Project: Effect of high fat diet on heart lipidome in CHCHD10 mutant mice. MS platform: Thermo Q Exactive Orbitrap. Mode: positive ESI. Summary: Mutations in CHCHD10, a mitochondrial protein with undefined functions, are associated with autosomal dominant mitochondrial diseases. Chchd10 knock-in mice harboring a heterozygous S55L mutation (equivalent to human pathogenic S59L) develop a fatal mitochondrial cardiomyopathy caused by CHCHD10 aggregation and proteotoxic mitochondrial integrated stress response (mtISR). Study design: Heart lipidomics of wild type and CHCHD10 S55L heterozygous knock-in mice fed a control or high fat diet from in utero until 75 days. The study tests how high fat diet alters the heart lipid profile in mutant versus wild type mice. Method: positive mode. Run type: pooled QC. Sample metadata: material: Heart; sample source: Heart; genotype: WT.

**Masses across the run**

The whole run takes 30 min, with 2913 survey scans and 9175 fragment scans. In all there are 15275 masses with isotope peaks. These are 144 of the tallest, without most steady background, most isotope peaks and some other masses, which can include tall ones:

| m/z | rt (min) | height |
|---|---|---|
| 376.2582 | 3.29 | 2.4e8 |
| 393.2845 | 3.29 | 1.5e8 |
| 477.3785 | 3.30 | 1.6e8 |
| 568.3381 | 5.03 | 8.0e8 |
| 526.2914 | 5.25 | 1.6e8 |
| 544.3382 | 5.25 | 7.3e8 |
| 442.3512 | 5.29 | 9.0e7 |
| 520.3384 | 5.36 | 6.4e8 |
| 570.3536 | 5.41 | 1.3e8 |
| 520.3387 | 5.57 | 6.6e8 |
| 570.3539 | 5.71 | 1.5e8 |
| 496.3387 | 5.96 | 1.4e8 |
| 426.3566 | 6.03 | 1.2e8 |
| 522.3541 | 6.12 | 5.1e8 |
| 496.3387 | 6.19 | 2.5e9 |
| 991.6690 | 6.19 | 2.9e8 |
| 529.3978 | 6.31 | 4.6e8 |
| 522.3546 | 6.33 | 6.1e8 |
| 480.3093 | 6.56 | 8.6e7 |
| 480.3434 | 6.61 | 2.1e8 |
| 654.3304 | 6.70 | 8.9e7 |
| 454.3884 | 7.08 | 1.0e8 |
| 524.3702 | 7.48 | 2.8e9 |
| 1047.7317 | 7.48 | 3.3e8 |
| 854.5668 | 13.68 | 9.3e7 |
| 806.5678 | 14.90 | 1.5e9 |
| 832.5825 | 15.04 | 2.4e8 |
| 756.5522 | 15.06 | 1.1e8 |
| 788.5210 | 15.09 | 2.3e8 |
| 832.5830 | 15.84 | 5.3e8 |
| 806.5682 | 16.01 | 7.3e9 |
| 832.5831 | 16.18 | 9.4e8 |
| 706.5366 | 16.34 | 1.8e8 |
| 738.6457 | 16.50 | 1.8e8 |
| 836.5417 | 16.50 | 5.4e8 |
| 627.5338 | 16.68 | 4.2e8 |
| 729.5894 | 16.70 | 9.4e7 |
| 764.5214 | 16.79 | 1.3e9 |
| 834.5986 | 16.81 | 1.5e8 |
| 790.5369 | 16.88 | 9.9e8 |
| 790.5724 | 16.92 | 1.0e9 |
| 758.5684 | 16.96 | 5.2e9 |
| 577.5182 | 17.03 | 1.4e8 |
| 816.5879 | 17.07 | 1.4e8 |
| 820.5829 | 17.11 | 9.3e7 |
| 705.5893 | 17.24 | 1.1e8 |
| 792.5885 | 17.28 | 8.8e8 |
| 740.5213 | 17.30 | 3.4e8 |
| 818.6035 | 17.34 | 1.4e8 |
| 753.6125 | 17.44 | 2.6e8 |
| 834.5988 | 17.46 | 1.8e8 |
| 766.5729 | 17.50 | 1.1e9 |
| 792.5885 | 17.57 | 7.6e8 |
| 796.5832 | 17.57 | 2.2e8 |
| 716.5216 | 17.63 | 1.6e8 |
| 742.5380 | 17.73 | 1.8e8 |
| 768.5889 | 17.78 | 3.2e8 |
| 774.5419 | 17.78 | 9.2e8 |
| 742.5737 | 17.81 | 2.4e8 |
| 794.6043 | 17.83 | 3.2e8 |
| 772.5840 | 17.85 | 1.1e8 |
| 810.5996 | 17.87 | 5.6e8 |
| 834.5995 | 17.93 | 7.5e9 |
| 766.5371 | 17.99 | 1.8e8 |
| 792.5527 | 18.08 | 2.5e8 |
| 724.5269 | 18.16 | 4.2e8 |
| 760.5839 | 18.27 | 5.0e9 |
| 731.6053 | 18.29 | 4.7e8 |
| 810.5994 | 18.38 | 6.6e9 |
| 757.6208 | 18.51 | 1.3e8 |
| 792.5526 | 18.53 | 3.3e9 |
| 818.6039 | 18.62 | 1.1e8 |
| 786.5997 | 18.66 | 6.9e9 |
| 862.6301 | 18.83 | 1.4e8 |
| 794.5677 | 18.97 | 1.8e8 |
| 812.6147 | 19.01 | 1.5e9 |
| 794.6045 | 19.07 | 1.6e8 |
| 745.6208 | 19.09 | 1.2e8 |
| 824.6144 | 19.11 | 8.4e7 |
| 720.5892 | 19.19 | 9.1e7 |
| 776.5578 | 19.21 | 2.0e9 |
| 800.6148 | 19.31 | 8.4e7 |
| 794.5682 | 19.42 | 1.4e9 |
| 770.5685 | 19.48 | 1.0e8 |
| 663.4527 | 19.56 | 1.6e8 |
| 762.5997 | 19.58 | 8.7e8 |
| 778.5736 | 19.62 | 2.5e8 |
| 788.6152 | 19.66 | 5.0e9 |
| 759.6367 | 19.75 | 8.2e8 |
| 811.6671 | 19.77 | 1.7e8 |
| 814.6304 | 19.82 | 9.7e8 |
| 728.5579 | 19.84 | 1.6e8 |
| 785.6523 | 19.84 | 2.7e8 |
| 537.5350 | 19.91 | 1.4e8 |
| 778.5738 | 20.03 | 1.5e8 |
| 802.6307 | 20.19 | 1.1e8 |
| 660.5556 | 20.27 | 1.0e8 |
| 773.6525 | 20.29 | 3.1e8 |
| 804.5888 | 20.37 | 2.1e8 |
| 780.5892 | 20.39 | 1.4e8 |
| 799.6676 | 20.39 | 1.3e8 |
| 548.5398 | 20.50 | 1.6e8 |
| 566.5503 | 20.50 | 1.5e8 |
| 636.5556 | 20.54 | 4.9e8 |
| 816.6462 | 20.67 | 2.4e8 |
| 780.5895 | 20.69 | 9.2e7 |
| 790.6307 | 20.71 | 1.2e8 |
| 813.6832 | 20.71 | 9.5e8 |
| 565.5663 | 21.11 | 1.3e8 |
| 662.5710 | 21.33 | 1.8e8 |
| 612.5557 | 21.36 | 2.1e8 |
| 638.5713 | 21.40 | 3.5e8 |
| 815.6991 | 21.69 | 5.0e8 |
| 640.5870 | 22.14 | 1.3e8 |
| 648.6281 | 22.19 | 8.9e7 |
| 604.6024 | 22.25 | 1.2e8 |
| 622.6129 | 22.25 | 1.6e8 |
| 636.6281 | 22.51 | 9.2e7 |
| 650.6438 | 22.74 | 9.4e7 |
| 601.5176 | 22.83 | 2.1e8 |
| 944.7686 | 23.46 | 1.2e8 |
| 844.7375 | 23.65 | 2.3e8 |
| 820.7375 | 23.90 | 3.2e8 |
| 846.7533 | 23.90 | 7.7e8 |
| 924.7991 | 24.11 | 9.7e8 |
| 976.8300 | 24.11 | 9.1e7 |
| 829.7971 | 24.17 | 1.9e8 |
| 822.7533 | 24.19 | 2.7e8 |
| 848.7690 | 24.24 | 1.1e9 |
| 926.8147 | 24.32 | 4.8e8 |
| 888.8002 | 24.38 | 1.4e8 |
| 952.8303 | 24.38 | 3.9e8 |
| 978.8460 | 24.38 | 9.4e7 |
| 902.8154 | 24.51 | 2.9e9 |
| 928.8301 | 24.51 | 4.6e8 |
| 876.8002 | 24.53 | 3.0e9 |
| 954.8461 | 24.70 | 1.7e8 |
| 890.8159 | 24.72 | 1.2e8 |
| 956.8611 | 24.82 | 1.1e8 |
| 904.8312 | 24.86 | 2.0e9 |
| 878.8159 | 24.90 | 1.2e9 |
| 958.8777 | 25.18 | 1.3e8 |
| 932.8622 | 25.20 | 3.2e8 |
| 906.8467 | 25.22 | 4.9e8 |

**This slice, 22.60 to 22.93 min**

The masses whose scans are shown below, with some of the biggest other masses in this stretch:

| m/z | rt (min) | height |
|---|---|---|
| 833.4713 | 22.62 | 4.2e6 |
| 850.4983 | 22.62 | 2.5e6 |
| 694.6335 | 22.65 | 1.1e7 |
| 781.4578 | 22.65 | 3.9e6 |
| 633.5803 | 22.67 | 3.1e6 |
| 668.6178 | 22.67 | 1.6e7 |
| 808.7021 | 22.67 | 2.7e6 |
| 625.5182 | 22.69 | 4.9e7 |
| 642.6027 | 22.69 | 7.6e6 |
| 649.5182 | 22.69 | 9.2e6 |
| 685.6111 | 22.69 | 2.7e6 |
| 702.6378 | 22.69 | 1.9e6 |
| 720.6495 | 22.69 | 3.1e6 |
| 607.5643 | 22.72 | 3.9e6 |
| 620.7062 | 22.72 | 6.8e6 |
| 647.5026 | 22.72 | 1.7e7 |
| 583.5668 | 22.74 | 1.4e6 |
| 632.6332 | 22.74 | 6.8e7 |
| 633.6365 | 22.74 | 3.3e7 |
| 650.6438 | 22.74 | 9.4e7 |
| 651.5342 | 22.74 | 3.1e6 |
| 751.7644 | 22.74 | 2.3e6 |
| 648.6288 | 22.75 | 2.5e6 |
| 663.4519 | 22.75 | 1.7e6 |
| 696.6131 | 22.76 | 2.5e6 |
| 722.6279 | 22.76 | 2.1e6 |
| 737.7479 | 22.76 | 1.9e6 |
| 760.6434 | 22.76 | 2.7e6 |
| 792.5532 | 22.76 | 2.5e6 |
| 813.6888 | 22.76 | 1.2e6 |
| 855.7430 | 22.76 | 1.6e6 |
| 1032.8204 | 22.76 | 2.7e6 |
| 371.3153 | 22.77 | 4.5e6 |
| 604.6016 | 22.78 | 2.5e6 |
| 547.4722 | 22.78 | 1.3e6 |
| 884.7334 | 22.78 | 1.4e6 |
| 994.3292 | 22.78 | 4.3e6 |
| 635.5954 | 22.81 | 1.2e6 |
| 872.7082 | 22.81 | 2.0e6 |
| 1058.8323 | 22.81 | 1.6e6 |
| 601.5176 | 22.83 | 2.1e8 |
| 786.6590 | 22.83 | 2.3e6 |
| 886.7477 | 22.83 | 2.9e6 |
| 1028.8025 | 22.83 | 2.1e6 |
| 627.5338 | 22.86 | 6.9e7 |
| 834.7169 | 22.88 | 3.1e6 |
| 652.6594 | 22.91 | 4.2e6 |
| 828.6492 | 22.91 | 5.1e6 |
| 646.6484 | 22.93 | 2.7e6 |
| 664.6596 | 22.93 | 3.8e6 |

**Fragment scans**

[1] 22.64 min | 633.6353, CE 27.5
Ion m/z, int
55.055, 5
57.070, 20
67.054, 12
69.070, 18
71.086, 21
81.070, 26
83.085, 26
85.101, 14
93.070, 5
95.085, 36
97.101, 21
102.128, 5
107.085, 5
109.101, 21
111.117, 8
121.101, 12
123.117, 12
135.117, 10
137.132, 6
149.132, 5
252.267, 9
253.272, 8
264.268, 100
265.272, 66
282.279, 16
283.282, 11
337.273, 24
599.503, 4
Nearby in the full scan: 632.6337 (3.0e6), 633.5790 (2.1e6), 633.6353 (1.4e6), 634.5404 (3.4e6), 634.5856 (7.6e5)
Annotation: Probably Cer 42:1;O2, C42H83NO3, as [M+H-H2O]+. The selected precursor is its M+1 isotope peak. (p = 0.76) The spectrum may be mixed.

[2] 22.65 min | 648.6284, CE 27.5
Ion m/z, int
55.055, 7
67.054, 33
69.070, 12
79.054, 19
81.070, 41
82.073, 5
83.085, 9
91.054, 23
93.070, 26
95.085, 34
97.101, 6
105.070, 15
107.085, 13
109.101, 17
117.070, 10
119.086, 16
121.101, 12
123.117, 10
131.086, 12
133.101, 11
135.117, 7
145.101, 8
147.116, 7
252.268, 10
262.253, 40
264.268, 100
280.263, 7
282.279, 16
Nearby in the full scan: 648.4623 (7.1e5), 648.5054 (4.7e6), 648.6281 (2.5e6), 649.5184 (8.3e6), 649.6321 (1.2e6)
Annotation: Likely formula C42H81NO3 ([M+H]+, ion C42H82NO3+). (p = 0.93) The spectrum may be mixed.
Assigned peaks: 282.279 C18H36NO+; 280.263 C18H34NO+; 264.268 C18H34N+; 262.253 C18H32N+; 252.268 C17H34N+; 147.116 C11H15+; 145.101 C11H13+; 135.117 C10H15+; 133.101 C10H13+; 131.086 C10H11+; 123.117 C9H15+; 121.101 C9H13+; 119.086 C9H11+; 117.070 C9H9+; 109.101 C8H13+; 107.085 C8H11+; 105.070 C8H9+; 97.101 C7H13+; 95.085 C7H11+; 93.070 C7H9+; 91.054 C7H7+; 83.085 C6H11+; 81.070 C6H9+; 79.054 C6H7+; 69.070 C5H9+; 67.054 C5H7+; 55.055 C4H7+

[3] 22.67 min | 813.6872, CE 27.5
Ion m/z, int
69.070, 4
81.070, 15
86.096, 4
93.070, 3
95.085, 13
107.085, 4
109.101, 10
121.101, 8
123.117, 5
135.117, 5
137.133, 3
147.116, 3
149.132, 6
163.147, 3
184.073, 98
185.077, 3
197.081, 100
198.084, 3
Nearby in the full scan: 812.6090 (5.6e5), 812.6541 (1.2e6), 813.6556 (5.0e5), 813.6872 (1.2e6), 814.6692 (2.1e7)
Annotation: Level 3: SM 42:2;O2 | C47H93N2O6P | [M+H]+.
Assigned peaks: 149.132 C11H17+; 135.117 C10H15+; 123.117 C9H15+; 121.101 C9H13+; 109.101 C8H13+; 107.085 C8H11+; 95.085 C7H11+; 81.070 C6H9+; 69.070 C5H9+

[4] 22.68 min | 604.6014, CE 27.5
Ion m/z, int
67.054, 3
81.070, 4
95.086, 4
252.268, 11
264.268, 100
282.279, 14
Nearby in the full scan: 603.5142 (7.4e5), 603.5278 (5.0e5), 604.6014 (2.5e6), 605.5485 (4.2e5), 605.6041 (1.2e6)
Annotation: Cer 18:1;O2/22:0, C40H79NO3, [M+H-H2O]+; ceramide by its class-specific fragments.
Assigned peaks: 282.279 C18H36NO+; 264.268 C18H34N+; 252.268 C17H34N+; 95.086 C7H11+

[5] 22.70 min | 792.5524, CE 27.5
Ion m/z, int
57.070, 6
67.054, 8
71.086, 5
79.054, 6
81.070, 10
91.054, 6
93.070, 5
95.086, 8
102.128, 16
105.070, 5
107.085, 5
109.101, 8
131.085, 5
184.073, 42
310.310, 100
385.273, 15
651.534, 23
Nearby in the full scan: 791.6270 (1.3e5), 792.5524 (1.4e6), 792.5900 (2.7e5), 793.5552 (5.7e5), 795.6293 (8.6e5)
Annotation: The ion is C45H79NO8P+. (p = 0.99).
Assigned peaks: 651.534 C43H71O4+; 385.273 C25H37O3+; 310.310 C20H40NO+; 131.085 C10H11+; 109.101 C8H13+; 107.085 C8H11+; 105.070 C8H9+; 102.128 C6H16N+; 95.086 C7H11+; 93.070 C7H9+; 91.054 C7H7+; 81.070 C6H9+; 79.054 C6H7+; 71.086 C5H11+; 67.054 C5H7+; 57.070 C4H9+

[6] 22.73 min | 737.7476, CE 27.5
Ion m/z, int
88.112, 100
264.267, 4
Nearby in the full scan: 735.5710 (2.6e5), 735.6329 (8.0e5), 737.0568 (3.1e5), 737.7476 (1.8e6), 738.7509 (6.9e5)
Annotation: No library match. Candidate ion formulas, none certain: C47H97N2O3+ 0.90. Top candidate: [M+H]+ of C47H96N2O3. Low-mass fragments fit 88.112 C5H14N+.

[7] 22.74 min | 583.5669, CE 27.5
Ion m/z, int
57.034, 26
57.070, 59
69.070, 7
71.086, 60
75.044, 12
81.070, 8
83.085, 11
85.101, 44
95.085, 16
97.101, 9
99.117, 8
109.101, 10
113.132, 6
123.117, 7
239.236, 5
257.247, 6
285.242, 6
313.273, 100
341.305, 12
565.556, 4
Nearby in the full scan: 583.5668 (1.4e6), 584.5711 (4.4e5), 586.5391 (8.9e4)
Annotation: The ion is C37H75O4+. (p = 1.00). Class: Glycerolipids.
Assigned peaks: 565.556 C37H73O3+ (H2O lost); 341.305 C21H41O3+; 313.273 C19H37O3+; 285.242 C17H33O3+; 257.247 C16H33O2+; 239.236 C16H31O+; 123.117 C9H15+; 113.132 C8H17+; 109.101 C8H13+; 99.117 C7H15+; 97.101 C7H13+; 95.085 C7H11+; 85.101 C6H13+; 83.085 C6H11+; 81.070 C6H9+; 75.044 C3H7O2+; 71.086 C5H11+; 69.070 C5H9+; 57.070 C4H9+; 57.034 C3H5O+

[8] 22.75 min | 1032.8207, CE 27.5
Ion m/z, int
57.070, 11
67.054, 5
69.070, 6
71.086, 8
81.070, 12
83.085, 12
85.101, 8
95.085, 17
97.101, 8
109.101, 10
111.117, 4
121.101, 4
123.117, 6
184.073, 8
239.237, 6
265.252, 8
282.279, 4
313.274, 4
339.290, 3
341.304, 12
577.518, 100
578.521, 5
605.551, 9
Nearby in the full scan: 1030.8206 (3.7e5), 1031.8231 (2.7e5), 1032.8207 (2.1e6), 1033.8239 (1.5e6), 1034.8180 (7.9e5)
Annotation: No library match. No confident formula. Low-mass fragments fit 123.117 C9H15+, 109.101 C8H13+, 97.101 C7H13+, 95.085 C7H11+, 85.101 C6H13+, 83.085 C6H11+, 81.070 C6H9+, 71.086 C5H11+, 69.070 C5H9+, 67.054 C5H7+, 57.070 C4H9+.

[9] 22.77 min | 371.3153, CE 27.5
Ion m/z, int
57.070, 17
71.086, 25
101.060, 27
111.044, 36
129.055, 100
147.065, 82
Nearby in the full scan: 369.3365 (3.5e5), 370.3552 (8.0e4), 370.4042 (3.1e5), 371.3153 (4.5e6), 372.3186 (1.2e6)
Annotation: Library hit: Di(2-ethylhexyl) adipate; C22H42O4; [M+H]+; CCCCC(CC)COC(=O)CCCCC(=O)OCC(CC)CCCC.
Assigned peaks: 147.065 C6H11O4+; 129.055 C6H9O3+; 111.044 C6H7O2+; 101.060 C5H9O2+; 71.086 C5H11+; 57.070 C4H9+

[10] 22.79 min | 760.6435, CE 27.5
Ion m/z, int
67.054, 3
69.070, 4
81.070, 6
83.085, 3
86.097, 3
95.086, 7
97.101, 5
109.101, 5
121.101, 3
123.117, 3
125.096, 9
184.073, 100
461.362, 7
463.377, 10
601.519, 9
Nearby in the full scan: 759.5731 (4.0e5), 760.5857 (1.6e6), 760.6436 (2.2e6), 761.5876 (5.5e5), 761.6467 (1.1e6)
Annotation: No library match. No confident formula. Low-mass fragments fit 125.096 C8H13O+, 95.086 C7H11+, 81.070 C6H9+.

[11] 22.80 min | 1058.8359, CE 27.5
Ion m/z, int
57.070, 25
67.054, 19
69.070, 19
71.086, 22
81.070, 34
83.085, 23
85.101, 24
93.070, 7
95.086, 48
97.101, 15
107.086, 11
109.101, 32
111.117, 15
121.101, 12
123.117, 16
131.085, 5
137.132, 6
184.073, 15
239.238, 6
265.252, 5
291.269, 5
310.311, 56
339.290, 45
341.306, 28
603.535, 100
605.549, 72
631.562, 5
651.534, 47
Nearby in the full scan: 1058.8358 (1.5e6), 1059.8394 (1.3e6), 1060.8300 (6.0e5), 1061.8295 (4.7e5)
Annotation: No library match. No confident formula. Low-mass fragments fit 137.132 C10H17+, 131.085 C10H11+, 123.117 C9H15+, 121.101 C9H13+, 111.117 C8H15+, 109.101 C8H13+, 107.086 C8H11+, 97.101 C7H13+, 95.086 C7H11+, 93.070 C7H9+, 85.101 C6H13+, 83.085 C6H11+, 81.070 C6H9+, 71.086 C5H11+, 69.070 C5H9+, 67.054 C5H7+, 57.070 C4H9+.

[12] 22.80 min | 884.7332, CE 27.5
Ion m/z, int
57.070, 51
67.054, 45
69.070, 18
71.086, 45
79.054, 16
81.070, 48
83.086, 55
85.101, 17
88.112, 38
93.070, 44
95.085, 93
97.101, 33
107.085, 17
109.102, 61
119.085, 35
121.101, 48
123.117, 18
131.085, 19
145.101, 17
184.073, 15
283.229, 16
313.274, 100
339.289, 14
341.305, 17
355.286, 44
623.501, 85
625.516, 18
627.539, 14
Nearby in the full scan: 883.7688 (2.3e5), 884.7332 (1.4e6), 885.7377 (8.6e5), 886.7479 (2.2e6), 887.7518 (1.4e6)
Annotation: Ion formula probably C53H99NNaO7+. This ion alone may not settle the call. (p = 0.67).
Assigned peaks: 625.516 C39H70NaO4+; 623.501 C39H68NaO4+; 341.305 C21H41O3+; 339.289 C21H39O3+; 313.274 C19H37O3+; 283.229 C20H29N+•; 145.101 C11H13+; 131.085 C10H11+; 123.117 C9H15+; 121.101 C9H13+; 119.085 C9H11+; 109.102 C8H13+; 107.085 C8H11+; 97.101 C7H13+; 95.085 C7H11+; 93.070 C7H9+; 88.112 C5H14N+; 85.101 C6H13+; 83.086 C6H11+; 81.070 C6H9+; 79.054 C6H7+; 71.086 C5H11+; 69.070 C5H9+; 67.054 C5H7+; 57.070 C4H9+

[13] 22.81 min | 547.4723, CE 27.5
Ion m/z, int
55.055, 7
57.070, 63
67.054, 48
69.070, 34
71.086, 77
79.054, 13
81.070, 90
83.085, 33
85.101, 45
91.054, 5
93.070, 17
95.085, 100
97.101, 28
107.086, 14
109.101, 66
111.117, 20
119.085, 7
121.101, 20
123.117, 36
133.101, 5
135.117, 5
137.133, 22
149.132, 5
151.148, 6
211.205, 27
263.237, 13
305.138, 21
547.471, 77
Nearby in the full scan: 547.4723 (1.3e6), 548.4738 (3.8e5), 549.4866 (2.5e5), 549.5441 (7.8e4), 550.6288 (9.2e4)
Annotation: The ion is C35H63O4+. (p = 0.99). Class: Glycerolipids.
Assigned peaks: 547.471 C35H63O4+ precursor; 263.237 C18H31O+; 211.205 C14H27O+; 151.148 C11H19+; 149.132 C11H17+; 137.133 C10H17+; 135.117 C10H15+; 133.101 C10H13+; 123.117 C9H15+; 121.101 C9H13+; 119.085 C9H11+; 111.117 C8H15+; 109.101 C8H13+; 107.086 C8H11+; 97.101 C7H13+; 95.085 C7H11+; 93.070 C7H9+; 91.054 C7H7+; 85.101 C6H13+; 83.085 C6H11+; 81.070 C6H9+; 79.054 C6H7+; 71.086 C5H11+; 69.070 C5H9+; 67.054 C5H7+; 57.070 C4H9+; 55.055 C4H7+

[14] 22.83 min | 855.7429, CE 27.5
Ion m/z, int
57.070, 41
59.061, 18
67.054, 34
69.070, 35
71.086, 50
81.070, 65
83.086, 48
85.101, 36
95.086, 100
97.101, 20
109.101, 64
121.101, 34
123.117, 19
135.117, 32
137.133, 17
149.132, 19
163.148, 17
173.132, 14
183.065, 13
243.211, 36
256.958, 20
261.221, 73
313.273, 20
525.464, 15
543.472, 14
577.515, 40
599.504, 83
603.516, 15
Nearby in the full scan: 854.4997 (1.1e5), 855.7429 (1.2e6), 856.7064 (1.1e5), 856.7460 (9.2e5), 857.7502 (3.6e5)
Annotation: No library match. No confident formula. Low-mass fragments fit 173.132 C13H17+, 163.148 C12H19+, 149.132 C11H17+, 137.133 C10H17+, 135.117 C10H15+, 123.117 C9H15+, 121.101 C9H13+, 109.101 C8H13+, 97.101 C7H13+, 95.086 C7H11+, 85.101 C6H13+, 83.086 C6H11+, 81.070 C6H9+, 71.086 C5H11+, 69.070 C5H9+, 67.054 C5H7+, 59.061 C2H7N2+, 57.070 C4H9+.

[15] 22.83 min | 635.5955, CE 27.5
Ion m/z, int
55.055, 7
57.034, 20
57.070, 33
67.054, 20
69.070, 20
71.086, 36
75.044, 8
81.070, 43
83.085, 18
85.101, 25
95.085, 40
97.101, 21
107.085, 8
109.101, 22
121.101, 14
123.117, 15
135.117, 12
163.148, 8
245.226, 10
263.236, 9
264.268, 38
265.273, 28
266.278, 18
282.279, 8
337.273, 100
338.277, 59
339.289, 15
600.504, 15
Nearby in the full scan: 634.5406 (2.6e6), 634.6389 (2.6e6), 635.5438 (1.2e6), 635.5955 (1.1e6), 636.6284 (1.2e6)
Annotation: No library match. No confident formula. Low-mass fragments fit 163.148 C12H19+, 135.117 C10H15+, 123.117 C9H15+, 121.101 C9H13+, 109.101 C8H13+, 107.085 C8H11+, 97.101 C7H13+, 95.085 C7H11+, 85.101 C6H13+, 83.085 C6H11+, 81.070 C6H9+, 75.044 C3H7O2+, 71.086 C5H11+, 69.070 C5H9+, 67.054 C5H7+, 57.070 C4H9+, 57.034 C3H5O+, 55.055 C4H7+. The spectrum may be mixed.

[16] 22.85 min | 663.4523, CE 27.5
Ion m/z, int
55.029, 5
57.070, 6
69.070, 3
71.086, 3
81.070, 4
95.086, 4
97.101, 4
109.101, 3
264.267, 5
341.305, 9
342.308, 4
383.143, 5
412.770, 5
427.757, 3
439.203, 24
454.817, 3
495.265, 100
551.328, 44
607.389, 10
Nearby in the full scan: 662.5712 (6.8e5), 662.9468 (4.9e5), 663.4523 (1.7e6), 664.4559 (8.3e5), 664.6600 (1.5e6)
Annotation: Formula C42H63O4P, ion [M+H]+. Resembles Tris(2,4-di-tert-butylphenyl)phosphate (CC(C)(C)c1ccc(OP(=O)(Oc2ccc(C(C)(C)C)cc2C(C)(C)C)Oc2ccc(C(C)(C)C)cc2C(C)(C)C)c(C(C)(C)C)c1) but not peak for peak; possibly an isomer. Class: Organic acids and derivatives > Organic phosphoric acids and derivatives.
Assigned peaks: 607.389 C38H56O4P+ (C4H8 lost); 551.328 C34H48O4P+; 495.265 C30H40O4P+; 439.203 C26H32O4P+

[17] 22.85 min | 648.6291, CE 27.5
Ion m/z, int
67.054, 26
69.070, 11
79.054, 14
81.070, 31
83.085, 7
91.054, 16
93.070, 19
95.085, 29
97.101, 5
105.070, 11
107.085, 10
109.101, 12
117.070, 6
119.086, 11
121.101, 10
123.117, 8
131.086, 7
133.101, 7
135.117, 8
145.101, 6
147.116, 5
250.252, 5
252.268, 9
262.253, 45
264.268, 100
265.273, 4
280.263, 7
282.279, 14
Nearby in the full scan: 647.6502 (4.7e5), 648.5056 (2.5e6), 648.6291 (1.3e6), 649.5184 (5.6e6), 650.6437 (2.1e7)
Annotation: Probably Cer 42:2;O2, C42H81NO3, as [M+H]+. (p = 0.89) The spectrum may be mixed.
Assigned peaks: 282.279 C18H36NO+; 280.263 C18H34NO+; 264.268 C18H34N+; 262.253 C18H32N+; 252.268 C17H34N+; 250.252 C17H32N+; 147.116 C11H15+; 145.101 C11H13+; 135.117 C10H15+; 133.101 C10H13+; 131.086 C10H11+; 123.117 C9H15+; 121.101 C9H13+; 119.086 C9H11+; 117.070 C9H9+; 109.101 C8H13+; 107.085 C8H11+; 105.070 C8H9+; 97.101 C7H13+; 95.085 C7H11+; 93.070 C7H9+; 91.054 C7H7+; 83.085 C6H11+; 81.070 C6H9+; 79.054 C6H7+; 69.070 C5H9+; 67.054 C5H7+

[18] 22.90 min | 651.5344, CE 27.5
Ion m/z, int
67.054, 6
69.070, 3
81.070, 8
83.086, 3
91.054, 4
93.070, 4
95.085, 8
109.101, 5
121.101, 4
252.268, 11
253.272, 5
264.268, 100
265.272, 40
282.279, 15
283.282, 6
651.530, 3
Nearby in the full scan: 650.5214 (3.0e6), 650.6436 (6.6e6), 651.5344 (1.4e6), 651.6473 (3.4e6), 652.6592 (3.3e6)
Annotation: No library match. No confident formula. Low-mass fragments fit 95.085 C7H11+, 81.070 C6H9+, 67.054 C5H7+. The spectrum may be mixed.

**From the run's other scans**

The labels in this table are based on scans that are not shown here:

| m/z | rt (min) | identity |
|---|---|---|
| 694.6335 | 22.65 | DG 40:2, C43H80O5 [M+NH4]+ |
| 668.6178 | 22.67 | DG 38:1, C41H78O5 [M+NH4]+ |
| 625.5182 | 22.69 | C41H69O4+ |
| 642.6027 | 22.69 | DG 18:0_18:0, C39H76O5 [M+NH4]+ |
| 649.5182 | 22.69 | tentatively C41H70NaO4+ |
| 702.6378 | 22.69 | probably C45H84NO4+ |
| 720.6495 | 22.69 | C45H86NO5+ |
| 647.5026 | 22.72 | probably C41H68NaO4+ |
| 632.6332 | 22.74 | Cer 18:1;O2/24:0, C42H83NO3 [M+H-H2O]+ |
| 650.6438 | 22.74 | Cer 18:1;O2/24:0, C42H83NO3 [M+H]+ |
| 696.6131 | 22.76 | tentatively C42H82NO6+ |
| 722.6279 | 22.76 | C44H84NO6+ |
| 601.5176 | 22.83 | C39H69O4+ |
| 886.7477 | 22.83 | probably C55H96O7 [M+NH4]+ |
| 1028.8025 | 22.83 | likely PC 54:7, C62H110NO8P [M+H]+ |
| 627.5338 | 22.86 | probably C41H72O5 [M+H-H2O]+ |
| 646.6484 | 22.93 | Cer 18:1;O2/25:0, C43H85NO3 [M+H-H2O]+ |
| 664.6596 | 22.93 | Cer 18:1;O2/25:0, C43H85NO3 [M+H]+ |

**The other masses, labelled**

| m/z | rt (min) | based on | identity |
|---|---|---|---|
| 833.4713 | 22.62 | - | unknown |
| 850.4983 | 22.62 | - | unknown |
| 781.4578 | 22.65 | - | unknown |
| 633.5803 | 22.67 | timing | probably [M+H-H2O]+ of the molecule that gives 668.6178 (DG 38:1) |
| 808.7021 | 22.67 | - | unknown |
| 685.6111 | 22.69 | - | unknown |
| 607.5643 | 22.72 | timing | probably [M+H-H2O]+ of the molecule that gives 642.6027 (DG 18:0_18:0) |
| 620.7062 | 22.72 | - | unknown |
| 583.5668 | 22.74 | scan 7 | C37H75O4+ |
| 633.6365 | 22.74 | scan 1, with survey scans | probably an isotope peak of 632.6332 |
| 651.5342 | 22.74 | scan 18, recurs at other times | unknown (perhaps background, or a peak's tail) |
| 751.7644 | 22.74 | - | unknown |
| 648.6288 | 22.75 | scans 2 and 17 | likely Cer 42:2;O2, C42H81NO3 [M+H]+ (the spectrum may be mixed) |
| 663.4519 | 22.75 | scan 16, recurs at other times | tentatively Tris(2,4-di-tert-butylphenyl)phosphate or an isomer, C42H63O4P [M+H]+, usually a lab contaminant (perhaps background, or a peak's tail) |
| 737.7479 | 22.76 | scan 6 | unknown |
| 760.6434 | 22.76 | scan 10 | unknown |
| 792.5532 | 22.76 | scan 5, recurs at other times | C45H79NO8P+ (perhaps background, or a peak's tail) |
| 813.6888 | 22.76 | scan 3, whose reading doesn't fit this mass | unknown |
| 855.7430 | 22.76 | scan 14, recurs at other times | unknown (perhaps background, or a peak's tail) |
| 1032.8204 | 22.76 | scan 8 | unknown |
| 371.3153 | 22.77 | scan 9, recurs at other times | putatively Di(2-ethylhexyl) adipate, C22H42O4 [M+H]+, usually a lab contaminant (perhaps background, or a peak's tail) |
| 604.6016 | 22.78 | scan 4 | Cer 18:1;O2/22:0, C40H79NO3 [M+H-H2O]+ |
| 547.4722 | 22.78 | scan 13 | C35H63O4+ |
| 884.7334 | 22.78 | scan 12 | tentatively C53H99NNaO7+ |
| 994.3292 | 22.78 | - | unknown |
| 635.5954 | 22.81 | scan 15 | unknown |
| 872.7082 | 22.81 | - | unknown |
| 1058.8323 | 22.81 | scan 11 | unknown |
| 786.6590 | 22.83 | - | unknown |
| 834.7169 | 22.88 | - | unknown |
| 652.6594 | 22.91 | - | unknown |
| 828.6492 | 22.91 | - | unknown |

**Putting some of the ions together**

- At 22.67 min, 2 masses probably come from one molecule, DG 38:1 (C41H78O5): 668.6178 [M+NH4]+ and 633.5803 [M+H-H2O]+.
- At 22.69 min, 2 masses probably come from one molecule, DG 18:0_18:0 (C39H76O5): 642.6027 [M+NH4]+ and 607.5643 [M+H-H2O]+.